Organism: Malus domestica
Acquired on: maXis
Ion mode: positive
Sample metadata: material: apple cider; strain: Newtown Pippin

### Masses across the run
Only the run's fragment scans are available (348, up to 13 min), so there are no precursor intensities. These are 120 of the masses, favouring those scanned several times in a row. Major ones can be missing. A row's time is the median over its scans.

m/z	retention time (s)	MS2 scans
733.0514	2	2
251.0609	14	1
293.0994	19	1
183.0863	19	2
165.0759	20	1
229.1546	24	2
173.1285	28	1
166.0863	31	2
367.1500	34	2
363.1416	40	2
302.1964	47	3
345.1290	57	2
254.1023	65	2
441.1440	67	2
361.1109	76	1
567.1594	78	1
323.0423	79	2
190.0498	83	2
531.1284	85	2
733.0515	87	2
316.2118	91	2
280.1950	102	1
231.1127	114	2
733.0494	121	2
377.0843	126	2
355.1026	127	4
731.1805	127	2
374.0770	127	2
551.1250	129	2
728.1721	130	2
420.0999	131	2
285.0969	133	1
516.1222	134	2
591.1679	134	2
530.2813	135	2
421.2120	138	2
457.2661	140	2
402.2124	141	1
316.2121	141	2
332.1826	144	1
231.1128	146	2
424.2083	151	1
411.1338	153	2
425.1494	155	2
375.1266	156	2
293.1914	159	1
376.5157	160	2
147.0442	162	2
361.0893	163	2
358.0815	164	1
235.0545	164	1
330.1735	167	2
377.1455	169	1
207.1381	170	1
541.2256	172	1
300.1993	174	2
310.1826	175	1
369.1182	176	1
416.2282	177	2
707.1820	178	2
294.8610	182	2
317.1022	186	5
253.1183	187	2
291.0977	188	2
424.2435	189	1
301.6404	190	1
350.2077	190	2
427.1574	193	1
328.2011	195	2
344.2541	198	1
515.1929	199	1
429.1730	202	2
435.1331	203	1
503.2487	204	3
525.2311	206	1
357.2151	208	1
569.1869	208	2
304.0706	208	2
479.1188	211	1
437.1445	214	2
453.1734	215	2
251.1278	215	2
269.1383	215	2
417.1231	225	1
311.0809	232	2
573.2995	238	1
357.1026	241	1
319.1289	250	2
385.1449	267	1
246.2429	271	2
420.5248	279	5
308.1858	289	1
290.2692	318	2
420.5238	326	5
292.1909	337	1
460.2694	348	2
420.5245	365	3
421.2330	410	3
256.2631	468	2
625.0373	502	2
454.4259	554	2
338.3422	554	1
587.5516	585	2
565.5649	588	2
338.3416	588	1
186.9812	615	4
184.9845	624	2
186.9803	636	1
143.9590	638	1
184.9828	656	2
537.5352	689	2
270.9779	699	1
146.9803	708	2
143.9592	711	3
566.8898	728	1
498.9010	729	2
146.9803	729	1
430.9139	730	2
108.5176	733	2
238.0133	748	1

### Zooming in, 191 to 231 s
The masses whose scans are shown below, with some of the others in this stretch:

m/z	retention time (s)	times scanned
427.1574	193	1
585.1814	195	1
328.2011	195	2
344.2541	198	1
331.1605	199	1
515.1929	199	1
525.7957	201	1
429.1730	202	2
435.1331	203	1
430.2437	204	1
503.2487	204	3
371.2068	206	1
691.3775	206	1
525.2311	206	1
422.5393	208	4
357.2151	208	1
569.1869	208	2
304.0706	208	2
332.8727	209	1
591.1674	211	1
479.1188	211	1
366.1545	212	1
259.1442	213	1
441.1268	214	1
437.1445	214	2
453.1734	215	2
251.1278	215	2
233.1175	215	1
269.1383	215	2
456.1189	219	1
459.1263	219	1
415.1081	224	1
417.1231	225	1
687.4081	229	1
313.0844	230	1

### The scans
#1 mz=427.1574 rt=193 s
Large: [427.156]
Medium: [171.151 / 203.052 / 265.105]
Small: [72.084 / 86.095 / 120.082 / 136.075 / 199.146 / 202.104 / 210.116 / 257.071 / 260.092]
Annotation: Losses from the precursor: C6H10O5 to 265.105. By mass alone: 136.075 C8H10NO+. Commonly read as 136.075 (tyrosine immonium), though other structures fit. No confident formula. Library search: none.

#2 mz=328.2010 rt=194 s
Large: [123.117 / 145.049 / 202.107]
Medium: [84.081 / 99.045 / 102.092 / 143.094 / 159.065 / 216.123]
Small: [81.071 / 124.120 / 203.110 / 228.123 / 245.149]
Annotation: By mass alone: 123.117 C9H15+. No confident formula. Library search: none.

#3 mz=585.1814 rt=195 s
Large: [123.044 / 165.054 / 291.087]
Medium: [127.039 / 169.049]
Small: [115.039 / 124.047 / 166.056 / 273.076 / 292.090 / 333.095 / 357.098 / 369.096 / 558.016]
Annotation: [M+H]+ of C26H32O15; a weak lead is 3-hydroxyphloretin 2'-O-xylosylglucoside, O=C(CCc1ccc(O)c(O)c1)c1c(O)cc(O)cc1OC1OC(COC2OCC(O)C(O)C2O)C(O)C(O)C1O or something close to it. Likely class: Flavonoids.
Peak formulas, by exact mass: 273.076: C15H13O5+ | 169.049: C8H9O4+ | 165.054: C9H9O3+ | 127.039: C6H7O3+ | 123.044: C7H7O2+ | 115.039: C5H7O3+

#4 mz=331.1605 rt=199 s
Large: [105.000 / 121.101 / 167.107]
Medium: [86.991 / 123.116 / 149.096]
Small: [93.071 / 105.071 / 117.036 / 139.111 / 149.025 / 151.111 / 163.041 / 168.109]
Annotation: By mass alone: 151.111 C10H15O+, 139.111 C9H15O+, 121.101 C9H13+. No confident formula. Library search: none.

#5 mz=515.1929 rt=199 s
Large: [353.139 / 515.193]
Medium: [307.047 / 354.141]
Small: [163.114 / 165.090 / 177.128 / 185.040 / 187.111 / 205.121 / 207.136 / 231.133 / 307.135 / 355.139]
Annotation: Best ion formula, uncertain: C22H36NaO10S+.
Peak formulas, by exact mass: 515.193: C22H36NaO10S+ (precursor) | 355.139: C17H23O8+ | 353.139: C16H26NaO5S+ (loss of C6H10O5) | 307.047: C9H16NaO8S+ | 187.111: C13H15O+ | 165.090: C10H13O2+

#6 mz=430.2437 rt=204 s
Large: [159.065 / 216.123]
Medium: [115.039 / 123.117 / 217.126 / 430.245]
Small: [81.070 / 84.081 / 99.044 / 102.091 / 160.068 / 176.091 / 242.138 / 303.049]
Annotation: [M+H]+ of C21H35NO8, probably COC(=O)CCC(=O)OCCN1C(C)(C)CC(OC(=O)CCC(=O)OC)CC1(C)C.
Ranked candidates for C21H35NO8 [M+H]+: COC(=O)CCC(=O)OCCN1C(C)(C)CC(OC(=O)CCC(=O)OC)CC1(C)C 0.78 | something else 0.22
Peak formulas, by exact mass: 430.245: C21H36NO8+ (precursor) | 242.138: C12H20NO4+ (loss of C9H16O4) | 216.123: C10H18NO4+ | 159.065: C7H11O4+ (*CCOC(=O)CCC(=O)OC) | 123.117: C9H15+ | 115.039: C5H7O3+ (*C(=O)CCC(=O)OC) | 102.091: C5H12NO+ | 99.044: C5H7O2+

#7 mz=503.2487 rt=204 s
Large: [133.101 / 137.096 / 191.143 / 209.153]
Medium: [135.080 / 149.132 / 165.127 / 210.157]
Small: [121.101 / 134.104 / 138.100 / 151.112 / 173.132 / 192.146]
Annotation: [M+H]+ of C24H38O11; a weak lead is CC1=C(C=CC(C)OC2OC(COC3OCC(O)C(O)C3O)C(O)C(O)C2O)C(C)(C)CC(=O)C1 or something close to it. Likely class: Fatty Acyls.
Ranked candidates for C24H38O11 [M+H]+: CC1=C(C=CC(C)OC2OC(COC3OCC(O)C(O)C3O)C(O)C(O)C2O)C(C)(C)CC(=O)C1 0.25 | CC1=CC(=O)CC(C)(C)C1C=CC(C)OC1OC(COC2OC(CO)C(O)C2O)C(O)C(O)C1O 0.07 | CC1=C(C=CC(C)OC2OC(CO)C(O)C(O)C2OC2OCC(O)(CO)C2O)C(C)(C)CC(=O)C1 0.05 | 3-Oxo-alpha-ionol 9-[apiosyl-(1->6)-glucoside], CC1=CC(=O)CC(C)(C)C1C=CC(C)OC1OC(COC2OCC(O)(CO)C2O)C(O)C(O)C1O 0.03 | something else 0.60
Peak formulas, by exact mass: 209.153: C13H21O2+ | 191.143: C13H19O+ | 173.132: C13H17+ | 165.127: C11H17O+ | 151.112: C10H15O+ | 149.132: C11H17+ | 137.096: C9H13O+ | 135.080: C9H11O+ | 133.101: C10H13+ | 121.101: C9H13+

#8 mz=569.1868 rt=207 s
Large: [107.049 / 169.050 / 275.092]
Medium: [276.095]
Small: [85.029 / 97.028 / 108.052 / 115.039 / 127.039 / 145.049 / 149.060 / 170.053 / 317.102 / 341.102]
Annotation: Likely formula C26H32O14 ([M+H]+, ion C26H33O14+).
Peak formulas, by exact mass: 317.102: C17H17O6+ | 275.092: C15H15O5+ | 169.050: C8H9O4+ | 149.060: C9H9O2+ | 127.039: C6H7O3+ | 115.039: C5H7O3+ | 107.049: C7H7O+ | 97.028: C5H5O2+

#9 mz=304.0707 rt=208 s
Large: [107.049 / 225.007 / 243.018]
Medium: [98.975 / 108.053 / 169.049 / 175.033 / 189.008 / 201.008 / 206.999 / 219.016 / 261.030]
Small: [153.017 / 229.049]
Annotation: Probably not a sample metabolite as such: calcium adduct ion, CaC10H18NO7+.

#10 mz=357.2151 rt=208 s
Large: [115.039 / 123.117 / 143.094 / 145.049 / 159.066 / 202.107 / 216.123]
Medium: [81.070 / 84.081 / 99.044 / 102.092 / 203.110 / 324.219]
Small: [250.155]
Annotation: Probably not a sample metabolite as such: magnesium adduct ion, MgC17H34N2O2Cl+.

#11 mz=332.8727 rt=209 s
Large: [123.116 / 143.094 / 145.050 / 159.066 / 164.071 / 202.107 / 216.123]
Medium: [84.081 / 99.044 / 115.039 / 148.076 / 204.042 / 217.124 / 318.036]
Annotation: By mass alone: 123.116 C9H15+, 115.039 C5H7O3+, 99.044 C5H7O2+, 84.081 C5H10N+. Commonly read as 84.081 (lysine or pipecolate immonium), though other structures fit. No confident formula. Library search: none.

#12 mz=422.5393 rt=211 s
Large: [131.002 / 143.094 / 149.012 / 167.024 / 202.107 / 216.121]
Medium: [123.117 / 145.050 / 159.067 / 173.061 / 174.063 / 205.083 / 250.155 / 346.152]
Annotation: By mass alone: 159.067 C8H7N4+, 145.050 C7H5N4+, 123.117 C9H15+. No confident formula. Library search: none.

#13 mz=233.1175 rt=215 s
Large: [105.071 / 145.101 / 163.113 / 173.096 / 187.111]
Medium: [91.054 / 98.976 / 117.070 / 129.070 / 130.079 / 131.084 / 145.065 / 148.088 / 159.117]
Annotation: Likely formula C14H16O3 ([M+H]+, ion C14H17O3+).
Peak formulas, by exact mass: 187.111: C13H15O+ (loss of CH2O2) | 173.096: C12H13O+ (loss of C2H4O2) | 163.113: C11H15O+ (loss of C3H2O2) | 159.117: C12H15+ (loss of C2H2O3) | 148.088: C10H12O+• | 145.101: C11H13+ (loss of C3H4O3) | 145.065: C10H9O+ (loss of C4H8O2) | 130.079: C10H10+• | 129.070: C10H9+ (loss of C4H8O3) | 117.070: C9H9+ (loss of C5H8O3) | 105.071: C8H9+ (loss of C6H8O3) | 91.054: C7H7+ (loss of C7H10O3)

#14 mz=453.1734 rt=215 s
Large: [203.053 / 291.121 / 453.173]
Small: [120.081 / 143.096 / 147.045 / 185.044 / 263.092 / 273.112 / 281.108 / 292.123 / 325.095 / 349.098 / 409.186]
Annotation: Losses from the precursor: C6H10O5 to 291.121. By mass alone: 120.081 C8H10N+. No confident formula. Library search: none.

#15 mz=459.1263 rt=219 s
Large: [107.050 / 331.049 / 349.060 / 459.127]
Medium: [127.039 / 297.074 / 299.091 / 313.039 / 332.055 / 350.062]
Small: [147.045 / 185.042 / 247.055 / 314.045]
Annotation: The ion is C21H24NaO10+.

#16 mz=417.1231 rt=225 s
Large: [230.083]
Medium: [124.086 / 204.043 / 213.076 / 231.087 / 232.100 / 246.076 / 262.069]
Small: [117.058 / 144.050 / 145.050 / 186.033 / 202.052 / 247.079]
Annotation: Likely formula C19H20N4O5S ([M+H]+, ion C19H21N4O5S+). Likely class: Benzene and substituted derivatives.
Peak formulas, by exact mass: 262.069: C11H10N4O4+• | 246.076: C13H12NO4+ (loss of C6H9N3OS) | 230.083: C8H14N4O2S+• | 145.050: C6H9O4+ | 124.086: C6H10N3+

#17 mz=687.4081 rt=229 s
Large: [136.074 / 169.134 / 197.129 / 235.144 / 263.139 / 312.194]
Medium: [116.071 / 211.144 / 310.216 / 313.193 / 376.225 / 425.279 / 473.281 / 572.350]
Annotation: Likely formula C35H54N6O8 ([M+H]+, ion C35H55N6O8+). Likely class: Polypeptides.
Ranked candidates for C35H54N6O8 [M+H]+: CC(C)CC(NC(=O)C(NC(=O)C(N)Cc1ccc(O)cc1)C(C)C)C(=O)N1CCCC1C(=O)NC(C(=O)N1CCCC1C(=O)O)C(C)C (in silico) 0.08 | CCC(C)C(NC(=O)C(NC(=O)C(N)Cc1ccc(O)cc1)C(C)C)C(=O)N1CCCC1C(=O)NC(C(=O)N1CCCC1C(=O)O)C(C)C (in silico) 0.03 | something else 0.89
Peak formulas, by exact mass: 425.279: C26H37N2O3+ | 310.216: C21H28NO+ | 263.139: C14H19N2O3+ | 235.144: C13H19N2O2+ | 211.144: C11H19N2O2+ | 197.129: C10H17N2O2+ | 169.134: C9H17N2O+ | 136.074: C6H8N4+• | 116.071: C5H10NO2+

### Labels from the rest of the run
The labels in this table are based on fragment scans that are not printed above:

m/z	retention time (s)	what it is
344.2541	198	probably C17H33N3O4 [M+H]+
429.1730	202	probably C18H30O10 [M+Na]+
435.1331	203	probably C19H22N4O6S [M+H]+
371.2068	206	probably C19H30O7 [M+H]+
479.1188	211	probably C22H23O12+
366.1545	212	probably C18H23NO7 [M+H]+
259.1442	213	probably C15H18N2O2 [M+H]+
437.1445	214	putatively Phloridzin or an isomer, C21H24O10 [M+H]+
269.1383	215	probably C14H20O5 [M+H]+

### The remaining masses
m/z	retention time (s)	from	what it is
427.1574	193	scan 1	not assigned
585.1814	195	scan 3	tentatively 3-hydroxyphloretin 2'-O-xylosylglucoside or an isomer, C26H32O15 [M+H]+
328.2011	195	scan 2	not assigned
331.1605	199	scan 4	not assigned
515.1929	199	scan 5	tentatively C22H36NaO10S+
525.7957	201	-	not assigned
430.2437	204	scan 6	likely COC(=O)CCC(=O)OCCN1C(C)(C)CC(OC(=O)CCC(=O)OC)CC1(C)C, C21H35NO8 [M+H]+, usually a lab contaminant
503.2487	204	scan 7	tentatively CC1=C(C=CC(C)OC2OC(COC3OCC(O)C(O)C3O)C(O)C(O)C2O)C(C)(C)CC(=O)C1 or an isomer, C24H38O11 [M+H]+
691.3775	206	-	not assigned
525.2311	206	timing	probably [M+Na]+ of the molecule that gives 503.2487 (C24H38O11)
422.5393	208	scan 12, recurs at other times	not assigned (perhaps background, or a peak's tail)
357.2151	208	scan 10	probably a magnesium adduct ion
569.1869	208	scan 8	probably C26H32O14 [M+H]+
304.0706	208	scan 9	probably a calcium adduct ion
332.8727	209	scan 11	not assigned
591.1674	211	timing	probably [M+Na]+ of the molecule that gives 569.1869 (C26H32O14)
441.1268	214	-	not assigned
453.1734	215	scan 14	not assigned
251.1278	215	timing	probably [M+H-H2O]+ of the molecule that gives 269.1383 (C14H20O5)
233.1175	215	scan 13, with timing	probably [M+H-2H2O]+ of the molecule that gives 269.1383 (C14H20O5)
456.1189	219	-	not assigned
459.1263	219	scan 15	probably C21H24NaO10+
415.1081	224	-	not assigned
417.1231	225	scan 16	probably C19H20N4O5S [M+H]+
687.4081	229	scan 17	probably C35H54N6O8 [M+H]+
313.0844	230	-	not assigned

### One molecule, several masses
- At 204 s, 2 masses probably come from one molecule, tentatively CC1=C(C=CC(C)OC2OC(COC3OCC(O)C(O)C3O)C(O)C(O)C2O)C(C)(C)CC(=O)C1 or an isomer (C24H38O11): 503.2487 [M+H]+ and 525.2311 [M+Na]+.
- At 208 s, 2 masses probably come from one molecule, C26H32O14: 569.1869 [M+H]+ and 591.1674 [M+Na]+.
- At 215 s, 3 masses probably come from one molecule, C14H20O5: 269.1383 [M+H]+, 251.1278 [M+H-H2O]+ and 233.1175 [M+H-2H2O]+.